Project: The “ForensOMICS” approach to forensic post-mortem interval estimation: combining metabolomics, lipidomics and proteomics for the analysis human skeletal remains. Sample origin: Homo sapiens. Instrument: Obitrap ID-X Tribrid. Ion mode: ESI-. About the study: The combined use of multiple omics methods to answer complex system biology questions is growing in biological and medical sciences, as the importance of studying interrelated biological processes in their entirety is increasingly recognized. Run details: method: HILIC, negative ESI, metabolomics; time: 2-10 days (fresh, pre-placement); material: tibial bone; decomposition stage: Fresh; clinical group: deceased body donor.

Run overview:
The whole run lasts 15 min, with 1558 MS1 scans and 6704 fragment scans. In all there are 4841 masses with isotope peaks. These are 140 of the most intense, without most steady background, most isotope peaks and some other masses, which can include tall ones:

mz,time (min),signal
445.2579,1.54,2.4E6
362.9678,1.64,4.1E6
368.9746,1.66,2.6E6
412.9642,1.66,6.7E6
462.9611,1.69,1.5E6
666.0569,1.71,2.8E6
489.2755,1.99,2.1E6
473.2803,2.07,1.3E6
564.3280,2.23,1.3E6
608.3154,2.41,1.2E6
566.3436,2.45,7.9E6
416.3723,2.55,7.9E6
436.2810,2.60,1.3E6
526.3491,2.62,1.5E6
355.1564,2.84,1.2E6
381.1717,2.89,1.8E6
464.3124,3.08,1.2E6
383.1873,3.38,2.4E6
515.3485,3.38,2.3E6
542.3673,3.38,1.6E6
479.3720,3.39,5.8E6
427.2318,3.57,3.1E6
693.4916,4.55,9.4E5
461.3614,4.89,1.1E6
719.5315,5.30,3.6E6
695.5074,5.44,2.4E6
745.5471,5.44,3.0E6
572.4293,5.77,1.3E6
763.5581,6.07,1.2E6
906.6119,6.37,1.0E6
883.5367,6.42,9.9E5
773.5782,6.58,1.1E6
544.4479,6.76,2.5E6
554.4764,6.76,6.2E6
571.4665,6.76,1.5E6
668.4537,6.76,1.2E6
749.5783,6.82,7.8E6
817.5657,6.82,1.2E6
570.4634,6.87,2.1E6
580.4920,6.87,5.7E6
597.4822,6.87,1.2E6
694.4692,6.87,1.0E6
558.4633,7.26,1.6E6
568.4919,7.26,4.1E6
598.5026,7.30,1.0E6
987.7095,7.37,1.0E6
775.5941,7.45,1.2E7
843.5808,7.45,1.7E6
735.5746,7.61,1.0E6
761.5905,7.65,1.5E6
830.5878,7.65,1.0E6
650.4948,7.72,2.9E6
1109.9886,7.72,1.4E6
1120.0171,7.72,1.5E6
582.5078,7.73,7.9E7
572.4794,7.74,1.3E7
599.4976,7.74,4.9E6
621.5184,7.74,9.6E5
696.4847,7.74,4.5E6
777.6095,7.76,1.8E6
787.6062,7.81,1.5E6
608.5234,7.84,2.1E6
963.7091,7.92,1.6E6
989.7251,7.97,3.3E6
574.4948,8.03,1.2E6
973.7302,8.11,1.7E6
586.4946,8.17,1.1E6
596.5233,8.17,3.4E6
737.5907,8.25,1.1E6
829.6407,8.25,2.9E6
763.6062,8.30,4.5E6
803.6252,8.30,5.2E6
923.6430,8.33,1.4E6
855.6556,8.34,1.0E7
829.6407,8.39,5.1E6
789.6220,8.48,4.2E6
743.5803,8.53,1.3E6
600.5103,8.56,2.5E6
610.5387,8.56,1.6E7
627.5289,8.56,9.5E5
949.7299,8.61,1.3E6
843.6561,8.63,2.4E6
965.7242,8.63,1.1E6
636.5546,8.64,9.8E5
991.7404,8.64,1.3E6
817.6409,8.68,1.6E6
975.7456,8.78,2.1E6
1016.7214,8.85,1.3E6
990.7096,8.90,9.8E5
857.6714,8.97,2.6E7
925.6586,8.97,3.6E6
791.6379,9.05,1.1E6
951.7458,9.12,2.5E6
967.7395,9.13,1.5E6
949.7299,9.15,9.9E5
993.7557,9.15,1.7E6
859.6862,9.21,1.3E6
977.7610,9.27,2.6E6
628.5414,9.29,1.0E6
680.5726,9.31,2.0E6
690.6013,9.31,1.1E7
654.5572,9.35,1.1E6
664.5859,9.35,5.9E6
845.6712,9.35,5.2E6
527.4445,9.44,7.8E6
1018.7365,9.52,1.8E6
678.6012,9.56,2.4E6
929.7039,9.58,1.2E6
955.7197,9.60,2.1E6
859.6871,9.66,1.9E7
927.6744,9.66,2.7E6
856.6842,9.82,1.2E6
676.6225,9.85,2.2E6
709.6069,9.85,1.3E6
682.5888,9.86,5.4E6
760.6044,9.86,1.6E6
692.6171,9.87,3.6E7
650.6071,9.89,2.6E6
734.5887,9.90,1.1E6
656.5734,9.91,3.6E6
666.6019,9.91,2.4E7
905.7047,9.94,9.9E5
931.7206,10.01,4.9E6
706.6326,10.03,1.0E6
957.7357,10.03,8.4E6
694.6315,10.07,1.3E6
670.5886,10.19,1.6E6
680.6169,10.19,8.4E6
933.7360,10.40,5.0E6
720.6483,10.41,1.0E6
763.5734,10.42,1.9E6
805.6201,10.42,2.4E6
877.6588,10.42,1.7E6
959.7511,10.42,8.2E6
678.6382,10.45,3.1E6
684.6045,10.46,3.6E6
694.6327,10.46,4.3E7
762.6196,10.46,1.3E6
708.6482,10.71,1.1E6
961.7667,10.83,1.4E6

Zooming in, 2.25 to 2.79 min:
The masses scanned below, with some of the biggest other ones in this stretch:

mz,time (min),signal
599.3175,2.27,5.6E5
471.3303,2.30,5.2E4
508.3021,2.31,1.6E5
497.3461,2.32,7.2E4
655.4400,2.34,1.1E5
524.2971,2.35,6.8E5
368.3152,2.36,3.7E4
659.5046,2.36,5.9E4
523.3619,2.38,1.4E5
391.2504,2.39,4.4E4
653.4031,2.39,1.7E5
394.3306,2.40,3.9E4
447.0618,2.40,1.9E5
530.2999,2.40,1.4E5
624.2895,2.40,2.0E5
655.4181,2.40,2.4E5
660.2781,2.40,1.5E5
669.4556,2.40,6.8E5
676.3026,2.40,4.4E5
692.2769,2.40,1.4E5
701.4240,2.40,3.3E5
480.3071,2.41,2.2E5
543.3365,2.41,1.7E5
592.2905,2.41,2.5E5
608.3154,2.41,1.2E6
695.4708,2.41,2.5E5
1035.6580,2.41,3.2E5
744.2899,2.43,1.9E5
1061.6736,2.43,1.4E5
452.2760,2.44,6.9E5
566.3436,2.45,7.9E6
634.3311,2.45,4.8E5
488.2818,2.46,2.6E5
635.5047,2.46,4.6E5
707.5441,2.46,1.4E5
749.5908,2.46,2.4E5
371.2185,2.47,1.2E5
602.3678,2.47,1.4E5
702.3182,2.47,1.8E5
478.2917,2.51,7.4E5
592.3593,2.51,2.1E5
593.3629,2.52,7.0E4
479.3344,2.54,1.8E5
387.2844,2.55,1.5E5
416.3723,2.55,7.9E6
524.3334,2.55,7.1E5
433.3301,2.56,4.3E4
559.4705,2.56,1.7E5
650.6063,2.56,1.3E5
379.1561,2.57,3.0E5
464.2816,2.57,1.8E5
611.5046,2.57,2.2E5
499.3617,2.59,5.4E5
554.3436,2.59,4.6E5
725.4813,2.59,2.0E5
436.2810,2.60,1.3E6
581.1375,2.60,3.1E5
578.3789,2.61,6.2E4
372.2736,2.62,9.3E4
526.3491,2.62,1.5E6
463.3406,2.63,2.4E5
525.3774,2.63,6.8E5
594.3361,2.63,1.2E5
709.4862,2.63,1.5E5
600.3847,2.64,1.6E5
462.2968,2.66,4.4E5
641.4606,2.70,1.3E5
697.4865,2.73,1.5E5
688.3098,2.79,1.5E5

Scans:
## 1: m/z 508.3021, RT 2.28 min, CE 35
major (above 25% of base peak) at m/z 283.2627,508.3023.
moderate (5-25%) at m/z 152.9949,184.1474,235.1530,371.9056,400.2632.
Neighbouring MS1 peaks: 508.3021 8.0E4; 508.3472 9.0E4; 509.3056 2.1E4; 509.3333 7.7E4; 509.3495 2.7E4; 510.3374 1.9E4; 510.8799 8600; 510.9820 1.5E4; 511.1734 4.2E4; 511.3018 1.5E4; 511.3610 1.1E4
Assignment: Ion C24H47NO8P-, likely [M-H]- of C24H48NO8P; structure open. This scan alone may not settle the call. The spectrum may be mixed.
Candidates for C24H48NO8P [M-H]-, with the chance of each: 0.18 CCCCCCCCCCCCCCCCCC(=O)OCC(O)COP(=O)(O)OCCNC=O (in silico); 0.03 CCCCCCCCCCCCCCCCCC(=O)OCC(COP(=O)(O)OCCN)OC=O; 0.79 none of these
Annotated peaks: m/z 508.3023 C24H47NO8P- precursor; m/z 400.2632 C21H39NO4P- (C3H8O4 lost); m/z 283.2627 C18H35O2-; m/z 235.1530 C11H23O5-; m/z 152.9949 C3H6O5P-

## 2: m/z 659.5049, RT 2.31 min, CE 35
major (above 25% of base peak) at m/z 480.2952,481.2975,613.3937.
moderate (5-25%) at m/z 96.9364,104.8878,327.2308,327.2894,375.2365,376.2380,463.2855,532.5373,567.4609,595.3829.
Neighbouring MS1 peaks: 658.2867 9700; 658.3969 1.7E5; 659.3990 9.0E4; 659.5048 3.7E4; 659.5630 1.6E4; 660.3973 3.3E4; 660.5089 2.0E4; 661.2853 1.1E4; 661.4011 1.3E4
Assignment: Tentative composition C36H72N2O6P-. Much of the strong signal is not assigned to this ion. The spectrum may be mixed.

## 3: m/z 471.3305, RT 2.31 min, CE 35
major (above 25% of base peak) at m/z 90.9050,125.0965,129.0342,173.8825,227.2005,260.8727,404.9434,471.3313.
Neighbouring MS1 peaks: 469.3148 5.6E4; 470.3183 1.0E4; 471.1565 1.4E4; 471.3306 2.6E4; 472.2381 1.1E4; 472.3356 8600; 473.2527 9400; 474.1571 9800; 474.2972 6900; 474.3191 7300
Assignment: The ion is C26H47O7-. This scan alone may not settle the call.

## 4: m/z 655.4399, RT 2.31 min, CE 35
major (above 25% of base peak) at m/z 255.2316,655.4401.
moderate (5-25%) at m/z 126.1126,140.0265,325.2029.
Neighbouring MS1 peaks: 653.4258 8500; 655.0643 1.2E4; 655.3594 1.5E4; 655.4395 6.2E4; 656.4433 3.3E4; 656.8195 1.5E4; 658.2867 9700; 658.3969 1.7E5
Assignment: Tentative composition C36H63O10-.
Annotated peaks: m/z 655.4401 C36H63O10- precursor; m/z 325.2029 C18H29O5-; m/z 255.2316 C16H31O2-

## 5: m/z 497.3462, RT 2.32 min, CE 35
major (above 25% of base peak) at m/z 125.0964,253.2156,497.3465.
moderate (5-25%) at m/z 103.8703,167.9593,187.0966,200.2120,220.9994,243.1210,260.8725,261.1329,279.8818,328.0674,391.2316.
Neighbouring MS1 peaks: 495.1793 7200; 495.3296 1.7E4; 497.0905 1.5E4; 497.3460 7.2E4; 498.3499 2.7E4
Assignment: Tentative composition C28H49O7-.
Annotated peaks: m/z 497.3465 C28H49O7- precursor; m/z 261.1329 C12H21O6-; m/z 253.2156 C16H29O2-; m/z 243.1210 C12H19O5-; m/z 187.0966 C9H15O4-; m/z 125.0964 C8H13O-

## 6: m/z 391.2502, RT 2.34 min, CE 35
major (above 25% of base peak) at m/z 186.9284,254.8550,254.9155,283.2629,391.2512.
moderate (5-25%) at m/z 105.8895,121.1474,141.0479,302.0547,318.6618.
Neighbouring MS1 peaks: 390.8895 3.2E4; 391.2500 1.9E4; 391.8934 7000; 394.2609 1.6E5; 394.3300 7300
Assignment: Tentative composition C20H39O5S-. This scan alone may not settle the call. Much of the strong signal is not assigned to this ion. The spectrum may be mixed.

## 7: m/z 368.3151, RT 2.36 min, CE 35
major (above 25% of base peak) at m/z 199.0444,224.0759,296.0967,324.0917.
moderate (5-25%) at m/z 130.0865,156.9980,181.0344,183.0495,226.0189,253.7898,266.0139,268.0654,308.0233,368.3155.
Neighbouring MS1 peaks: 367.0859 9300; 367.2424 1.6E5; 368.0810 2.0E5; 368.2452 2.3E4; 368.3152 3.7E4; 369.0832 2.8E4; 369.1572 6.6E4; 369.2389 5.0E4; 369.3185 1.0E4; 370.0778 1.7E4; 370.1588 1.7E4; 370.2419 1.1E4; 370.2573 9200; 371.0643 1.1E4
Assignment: The ion is C22H42NO3-. This scan alone may not settle the call. Much of the strong signal is not assigned to this ion. The spectrum may be mixed.

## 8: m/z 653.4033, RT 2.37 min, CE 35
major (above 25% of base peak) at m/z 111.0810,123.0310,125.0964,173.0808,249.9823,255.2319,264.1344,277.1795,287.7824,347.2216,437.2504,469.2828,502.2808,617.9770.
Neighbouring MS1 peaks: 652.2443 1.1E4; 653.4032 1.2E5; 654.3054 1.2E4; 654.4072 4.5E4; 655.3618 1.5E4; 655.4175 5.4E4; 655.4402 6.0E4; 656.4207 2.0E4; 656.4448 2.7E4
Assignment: Ion C39H57O8-, likely [M-H]- of C39H58O8; structure open. This scan alone may not settle the call.
Candidates for C39H58O8 [M-H]-, with the chance of each: 0.15 CC(C)(C)c1cc(C=CC(=O)OCC(CO)(CO)COC(=O)CCc2cc(C(C)(C)C)c(O)c(C(C)(C)C)c2)cc(C(C)(C)C)c1O (in silico); 0.85 none of these
Annotated peaks: m/z 469.2828 C25H41O8- (C14H16 lost); m/z 437.2504 C24H37O7-; m/z 347.2216 C21H31O4-; m/z 277.1795 C17H25O3-; m/z 255.2319 C16H31O2-; m/z 173.0808 C8H13O4-; m/z 125.0964 C8H13O-; m/z 111.0810 C7H11O-

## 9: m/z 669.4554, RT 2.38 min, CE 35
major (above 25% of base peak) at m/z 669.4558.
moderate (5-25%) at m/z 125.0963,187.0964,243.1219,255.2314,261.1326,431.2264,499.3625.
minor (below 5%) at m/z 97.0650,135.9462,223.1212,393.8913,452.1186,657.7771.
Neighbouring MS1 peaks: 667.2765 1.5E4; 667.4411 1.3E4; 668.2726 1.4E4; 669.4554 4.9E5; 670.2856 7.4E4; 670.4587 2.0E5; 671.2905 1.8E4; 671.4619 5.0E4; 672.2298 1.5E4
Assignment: Tentative composition C37H65O10-.
Annotated peaks: m/z 669.4558 C37H65O10- precursor; m/z 499.3625 C28H51O7- (C9H14O3 lost); m/z 431.2264 C21H35O9-; m/z 261.1326 C12H21O6-; m/z 255.2314 C16H31O2-; m/z 243.1219 C12H19O5-; m/z 187.0964 C9H15O4-; m/z 125.0963 C8H13O-; m/z 97.0650 C6H9O-

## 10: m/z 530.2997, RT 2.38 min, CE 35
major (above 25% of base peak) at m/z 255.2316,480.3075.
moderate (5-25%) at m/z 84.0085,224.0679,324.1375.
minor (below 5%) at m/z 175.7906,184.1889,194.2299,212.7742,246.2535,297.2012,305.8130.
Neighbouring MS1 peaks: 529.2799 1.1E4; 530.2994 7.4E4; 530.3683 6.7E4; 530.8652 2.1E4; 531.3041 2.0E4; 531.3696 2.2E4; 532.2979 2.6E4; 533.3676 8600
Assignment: Probably LPC 16:0, C24H50NO7P, as [M+Cl]-. The spectrum may be mixed.
Annotated peaks: m/z 255.2316 C16H31O2-; m/z 84.0085 C3H2NO2-

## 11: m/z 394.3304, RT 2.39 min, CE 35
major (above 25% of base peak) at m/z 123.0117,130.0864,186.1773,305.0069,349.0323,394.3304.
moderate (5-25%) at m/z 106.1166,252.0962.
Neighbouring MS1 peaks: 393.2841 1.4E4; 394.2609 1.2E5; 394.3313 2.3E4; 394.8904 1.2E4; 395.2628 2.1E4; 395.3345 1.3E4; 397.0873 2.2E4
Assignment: The ion is C24H44NO3-. This scan alone may not settle the call. The spectrum may be mixed.

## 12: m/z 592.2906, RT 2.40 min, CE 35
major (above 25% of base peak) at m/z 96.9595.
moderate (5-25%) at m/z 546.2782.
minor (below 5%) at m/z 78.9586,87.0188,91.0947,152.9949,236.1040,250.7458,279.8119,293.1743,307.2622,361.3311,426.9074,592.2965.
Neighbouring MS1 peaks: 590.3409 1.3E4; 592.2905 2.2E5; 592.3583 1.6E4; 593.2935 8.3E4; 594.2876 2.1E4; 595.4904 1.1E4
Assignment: Tentative composition C25H48NNaO11P-. This ion alone may not settle the call. Much of the strong signal is not assigned to this ion.

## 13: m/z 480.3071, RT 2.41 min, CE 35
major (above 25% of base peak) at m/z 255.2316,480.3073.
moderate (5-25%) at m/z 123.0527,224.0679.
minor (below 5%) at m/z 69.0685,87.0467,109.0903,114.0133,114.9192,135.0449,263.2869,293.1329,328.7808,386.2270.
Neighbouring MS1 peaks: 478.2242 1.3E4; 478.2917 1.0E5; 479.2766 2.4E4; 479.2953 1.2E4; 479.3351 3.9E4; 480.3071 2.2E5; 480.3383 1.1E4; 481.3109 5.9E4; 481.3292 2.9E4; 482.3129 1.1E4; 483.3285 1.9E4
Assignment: Tentative composition C25H42N3O6-.
Candidates for C25H43N3O6 [M-H]-, with the chance of each: 0.38 P-Ara-C, CCCCCCCCCCCCCCCC(=O)OCC1OC(n2ccc(N)nc2=O)C(O)C1O; 0.04 CCCCCCCCCCCCCCCC(=O)OC1C(O)C(CO)OC1n1ccc(N)nc1=O; 0.58 none of these
Annotated peaks: m/z 480.3073 C25H42N3O6- precursor; m/z 255.2316 C16H31O2-; m/z 224.0679 C9H10N3O4-; m/z 135.0449 C8H7O2-

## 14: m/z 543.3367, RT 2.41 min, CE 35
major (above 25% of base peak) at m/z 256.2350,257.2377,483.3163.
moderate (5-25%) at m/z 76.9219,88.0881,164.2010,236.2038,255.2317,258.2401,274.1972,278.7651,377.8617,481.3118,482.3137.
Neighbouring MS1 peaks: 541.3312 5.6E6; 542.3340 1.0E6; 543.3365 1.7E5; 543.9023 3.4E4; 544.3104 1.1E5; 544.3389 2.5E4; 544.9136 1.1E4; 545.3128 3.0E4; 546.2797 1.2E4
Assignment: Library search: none. No confident formula. Precursor loses C2H4O2 to 483.3163.

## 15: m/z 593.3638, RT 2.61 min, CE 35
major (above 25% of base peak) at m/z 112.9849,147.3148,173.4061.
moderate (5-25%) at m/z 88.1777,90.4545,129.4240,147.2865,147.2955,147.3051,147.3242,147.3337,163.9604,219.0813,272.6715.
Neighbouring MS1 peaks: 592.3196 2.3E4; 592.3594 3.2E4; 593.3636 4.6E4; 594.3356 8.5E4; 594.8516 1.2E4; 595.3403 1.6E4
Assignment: Tentative composition C31H52F3O7-. This ion alone may not settle the call. Much of the strong signal is not assigned to this ion.

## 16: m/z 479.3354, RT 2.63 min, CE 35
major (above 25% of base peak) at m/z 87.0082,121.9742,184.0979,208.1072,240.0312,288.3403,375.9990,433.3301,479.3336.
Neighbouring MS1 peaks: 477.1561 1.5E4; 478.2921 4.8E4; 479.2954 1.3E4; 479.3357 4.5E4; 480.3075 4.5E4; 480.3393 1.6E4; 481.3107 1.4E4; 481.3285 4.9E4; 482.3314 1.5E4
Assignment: Tentative composition C28H47O6-. This scan alone may not settle the call.

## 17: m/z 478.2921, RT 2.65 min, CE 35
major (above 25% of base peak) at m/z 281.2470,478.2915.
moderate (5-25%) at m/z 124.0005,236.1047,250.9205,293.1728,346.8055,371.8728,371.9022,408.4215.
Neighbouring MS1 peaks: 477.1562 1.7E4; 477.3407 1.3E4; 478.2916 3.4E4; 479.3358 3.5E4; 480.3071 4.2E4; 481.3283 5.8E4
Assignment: Tentatively the lipid LPE 18:1 (C23H46NO7P, [M-H]-). This scan alone may not settle the call.
Annotated peaks: m/z 478.2915 C23H45NO7P- precursor; m/z 281.2470 C18H33O2- (C5H12NO5P lost); m/z 236.1047 C9H19NO4P-

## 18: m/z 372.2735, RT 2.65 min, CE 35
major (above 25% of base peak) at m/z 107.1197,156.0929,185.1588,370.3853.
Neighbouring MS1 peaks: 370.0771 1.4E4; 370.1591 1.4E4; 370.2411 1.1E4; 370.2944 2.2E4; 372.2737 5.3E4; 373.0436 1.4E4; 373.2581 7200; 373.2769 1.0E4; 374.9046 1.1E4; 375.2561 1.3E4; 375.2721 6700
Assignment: Tentative composition C20H38NO5-. This scan alone may not settle the call. Much of the strong signal is not assigned to this ion.

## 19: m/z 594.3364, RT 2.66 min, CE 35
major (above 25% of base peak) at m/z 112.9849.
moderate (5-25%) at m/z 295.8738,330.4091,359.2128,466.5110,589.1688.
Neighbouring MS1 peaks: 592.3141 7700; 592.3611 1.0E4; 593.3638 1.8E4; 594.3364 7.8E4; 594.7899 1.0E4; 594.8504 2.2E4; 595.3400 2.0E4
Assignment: Tentative composition C26H54NNaO10P-. This ion alone may not settle the call.
Annotated peaks: m/z 112.9849 C2H2NaO4-

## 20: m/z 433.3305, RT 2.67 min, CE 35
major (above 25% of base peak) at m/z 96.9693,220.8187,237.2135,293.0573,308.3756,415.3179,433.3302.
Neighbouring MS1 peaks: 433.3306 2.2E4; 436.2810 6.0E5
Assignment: Appears at about the same time as scan 16, whose fragments include this mass, so it may be a piece formed before the scan. From this scan alone: The ion is C27H45O4-. This scan alone may not settle the call. Much of the strong signal is not assigned to this ion.

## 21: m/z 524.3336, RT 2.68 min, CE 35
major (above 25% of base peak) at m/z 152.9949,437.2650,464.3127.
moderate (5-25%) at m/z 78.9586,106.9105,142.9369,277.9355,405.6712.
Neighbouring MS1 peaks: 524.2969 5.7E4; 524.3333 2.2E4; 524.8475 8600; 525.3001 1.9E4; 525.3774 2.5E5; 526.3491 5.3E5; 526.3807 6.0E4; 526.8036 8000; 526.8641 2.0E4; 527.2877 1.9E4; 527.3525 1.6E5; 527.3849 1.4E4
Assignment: Tentative composition C25H51NO8P-. The spectrum may be mixed.
Annotated peaks: m/z 464.3127 C23H47NO6P- (C2H4O2 lost); m/z 437.2650 C21H42O7P- (C4H9NO lost); m/z 152.9949 C3H6O5P-; m/z 78.9586 O3P-

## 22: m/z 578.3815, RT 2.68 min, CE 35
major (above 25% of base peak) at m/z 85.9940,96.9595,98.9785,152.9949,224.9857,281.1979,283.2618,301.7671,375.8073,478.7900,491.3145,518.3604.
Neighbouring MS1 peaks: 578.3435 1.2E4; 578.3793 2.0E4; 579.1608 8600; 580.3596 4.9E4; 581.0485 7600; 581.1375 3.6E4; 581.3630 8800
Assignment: Tentative composition C29H57NO8P-. This scan alone may not settle the call.
Annotated peaks: m/z 518.3604 C27H53NO6P- (C2H4O2 lost); m/z 491.3145 C25H48O7P- (C4H9NO lost); m/z 283.2618 C18H35O2-; m/z 152.9949 C3H6O5P-

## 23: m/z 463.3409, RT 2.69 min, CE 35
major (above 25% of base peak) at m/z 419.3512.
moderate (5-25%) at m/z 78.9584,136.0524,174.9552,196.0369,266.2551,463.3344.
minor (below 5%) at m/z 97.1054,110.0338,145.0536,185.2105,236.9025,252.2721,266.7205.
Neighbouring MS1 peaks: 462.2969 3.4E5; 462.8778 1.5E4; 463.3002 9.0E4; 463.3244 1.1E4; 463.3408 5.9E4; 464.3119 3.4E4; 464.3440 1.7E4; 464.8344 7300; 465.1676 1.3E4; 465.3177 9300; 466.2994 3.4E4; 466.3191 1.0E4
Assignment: Tentative composition C28H47O5-. This scan alone may not settle the call. The spectrum may be mixed.
Candidates for C28H48O5 [M-H]-, with the chance of each: 0.07 5-Thca, CC(C)CCCC(C)C1CCC2C3C(O)CC4(C(=O)O)CC(O)CCC4(C)C3CC(O)C12C; 0.04 CC(CCC(C)C1CCC2C3C(O)CC4CC(O)CCC4(C)C3CC(O)C12C)C(C)C(=O)O; 0.89 none of these
Annotated peaks: m/z 419.3512 C27H47O3- (CO2 lost)

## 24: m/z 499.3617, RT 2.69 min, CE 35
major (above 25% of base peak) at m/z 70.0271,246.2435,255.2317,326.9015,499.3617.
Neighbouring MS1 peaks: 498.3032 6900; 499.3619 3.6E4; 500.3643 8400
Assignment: The ion is C28H51O7-. This scan alone may not settle the call.

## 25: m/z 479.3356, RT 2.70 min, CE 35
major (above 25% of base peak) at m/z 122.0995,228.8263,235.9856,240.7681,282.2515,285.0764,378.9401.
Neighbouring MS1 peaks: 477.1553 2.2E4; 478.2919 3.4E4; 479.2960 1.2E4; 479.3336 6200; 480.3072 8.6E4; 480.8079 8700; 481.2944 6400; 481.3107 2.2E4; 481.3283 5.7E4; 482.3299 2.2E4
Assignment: Tentative composition C28H47O6-. This scan alone may not settle the call. Much of the strong signal is not assigned to this ion. The spectrum may be mixed.

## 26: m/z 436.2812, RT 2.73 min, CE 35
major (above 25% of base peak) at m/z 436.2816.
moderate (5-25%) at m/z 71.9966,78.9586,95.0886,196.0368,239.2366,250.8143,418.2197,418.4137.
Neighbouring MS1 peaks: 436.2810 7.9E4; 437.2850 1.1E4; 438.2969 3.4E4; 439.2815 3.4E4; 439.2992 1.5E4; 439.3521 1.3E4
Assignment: Tentatively the lipid LPE O-16:1 (C21H44NO6P, [M-H]-). This scan alone may not settle the call.
Annotated peaks: m/z 436.2816 C21H43NO6P- precursor; m/z 239.2366 C16H31O- (C5H12NO5P lost); m/z 196.0368 C5H11NO5P-; m/z 78.9586 O3P-

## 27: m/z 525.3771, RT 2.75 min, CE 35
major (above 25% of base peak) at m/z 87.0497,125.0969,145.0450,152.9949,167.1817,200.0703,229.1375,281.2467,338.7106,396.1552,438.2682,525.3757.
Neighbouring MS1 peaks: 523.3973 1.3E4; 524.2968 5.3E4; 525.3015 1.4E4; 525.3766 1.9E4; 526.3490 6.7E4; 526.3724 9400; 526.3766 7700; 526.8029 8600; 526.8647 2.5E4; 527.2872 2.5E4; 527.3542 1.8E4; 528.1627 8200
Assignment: The ion is C30H53O7-. This scan alone may not settle the call. Much of the strong signal is not assigned to this ion.

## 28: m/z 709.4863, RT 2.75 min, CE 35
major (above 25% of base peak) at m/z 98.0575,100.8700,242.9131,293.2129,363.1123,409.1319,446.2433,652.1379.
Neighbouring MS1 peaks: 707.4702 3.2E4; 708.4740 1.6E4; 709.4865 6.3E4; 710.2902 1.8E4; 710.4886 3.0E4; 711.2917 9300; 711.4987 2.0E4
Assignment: The ion is C38H68F3O8-. This ion alone may not settle the call. Much of the strong signal is not assigned to this ion.

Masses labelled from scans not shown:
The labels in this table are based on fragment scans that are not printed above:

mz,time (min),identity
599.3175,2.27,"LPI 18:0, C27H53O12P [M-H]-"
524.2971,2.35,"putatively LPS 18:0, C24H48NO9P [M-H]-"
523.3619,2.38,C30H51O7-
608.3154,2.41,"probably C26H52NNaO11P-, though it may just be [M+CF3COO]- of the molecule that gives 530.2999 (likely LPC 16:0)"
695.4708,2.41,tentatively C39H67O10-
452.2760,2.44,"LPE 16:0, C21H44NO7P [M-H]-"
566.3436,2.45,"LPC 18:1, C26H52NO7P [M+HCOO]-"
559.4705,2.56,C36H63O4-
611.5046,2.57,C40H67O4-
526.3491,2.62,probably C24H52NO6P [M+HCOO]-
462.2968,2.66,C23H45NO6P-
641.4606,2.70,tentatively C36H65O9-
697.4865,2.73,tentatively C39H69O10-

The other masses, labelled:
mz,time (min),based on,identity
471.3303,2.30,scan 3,probably C26H47O7-
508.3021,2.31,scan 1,probably C24H48NO8P [M-H]- (the spectrum may be mixed)
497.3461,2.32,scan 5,tentatively C28H49O7-
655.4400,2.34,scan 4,tentatively C36H63O10-
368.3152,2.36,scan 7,probably C22H42NO3- (the spectrum may be mixed)
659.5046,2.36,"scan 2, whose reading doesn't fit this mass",unlabelled
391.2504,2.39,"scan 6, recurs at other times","tentatively C20H39O5S- (the spectrum may be mixed) (perhaps background, or a peak's tail)"
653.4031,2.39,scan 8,probably C39H58O8 [M-H]-
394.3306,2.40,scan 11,probably C24H44NO3- (the spectrum may be mixed)
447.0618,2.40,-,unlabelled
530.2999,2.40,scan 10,"likely LPC 16:0, C24H50NO7P [M+Cl]- (the spectrum may be mixed)"
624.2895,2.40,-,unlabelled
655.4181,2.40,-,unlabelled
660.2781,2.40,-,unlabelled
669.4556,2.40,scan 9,tentatively C37H65O10-
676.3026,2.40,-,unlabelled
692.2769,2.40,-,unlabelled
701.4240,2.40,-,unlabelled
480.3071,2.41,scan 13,tentatively C25H42N3O6-
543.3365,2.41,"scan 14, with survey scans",probably an isotope peak of 540.3282
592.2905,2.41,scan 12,tentatively C25H48NNaO11P- (the spectrum may be mixed)
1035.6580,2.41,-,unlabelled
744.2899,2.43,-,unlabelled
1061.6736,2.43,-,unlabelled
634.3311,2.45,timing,probably [M+HCOO+HCOONa]- of the molecule that gives 566.3436 (LPC 18:1)
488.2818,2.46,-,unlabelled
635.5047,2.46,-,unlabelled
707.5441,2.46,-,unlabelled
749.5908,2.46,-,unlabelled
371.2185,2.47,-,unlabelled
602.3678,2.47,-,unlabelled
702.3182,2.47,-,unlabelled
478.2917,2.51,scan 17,"tentatively LPE 18:1, C23H46NO7P [M-H]-"
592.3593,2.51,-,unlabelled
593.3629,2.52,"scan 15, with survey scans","probably an isotope peak of 592.3593, and not the ion that its scan alone suggests"
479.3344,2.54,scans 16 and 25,tentatively C28H47O6-
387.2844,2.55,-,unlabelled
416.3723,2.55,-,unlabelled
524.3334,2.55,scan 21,tentatively C25H51NO8P- (the spectrum may be mixed)
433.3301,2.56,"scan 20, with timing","C27H45O4-, probably an in-source fragment of the molecule that gives 479.3344 (tentatively C28H47O6-)"
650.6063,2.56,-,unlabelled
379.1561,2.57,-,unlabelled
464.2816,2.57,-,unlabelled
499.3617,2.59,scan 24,probably C28H51O7-
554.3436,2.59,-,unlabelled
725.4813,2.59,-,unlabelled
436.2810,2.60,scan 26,"tentatively LPE O-16:1, C21H44NO6P [M-H]-"
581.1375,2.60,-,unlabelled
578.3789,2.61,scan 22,tentatively C29H57NO8P-
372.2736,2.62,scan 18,tentatively C20H38NO5- (the spectrum may be mixed)
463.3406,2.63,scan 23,tentatively C28H47O5- (the spectrum may be mixed)
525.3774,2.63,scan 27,probably C30H53O7- (the spectrum may be mixed)
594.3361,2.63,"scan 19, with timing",probably [M+HCOO+HCOONa]- of the molecule that gives 526.3491 (C24H52NO6P)
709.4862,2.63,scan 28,probably C38H68F3O8- (the spectrum may be mixed)
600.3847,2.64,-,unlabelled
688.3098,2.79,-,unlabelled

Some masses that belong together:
- At 2.45 min, 2 masses probably come from one molecule, LPC 18:1 (C26H52NO7P): 566.3436 [M+HCOO]- and 634.3311 [M+HCOO+HCOONa]-.
- At 2.62 min, 2 masses probably come from one molecule, C24H52NO6P: 526.3491 [M+HCOO]- and 594.3361 [M+HCOO+HCOONa]-.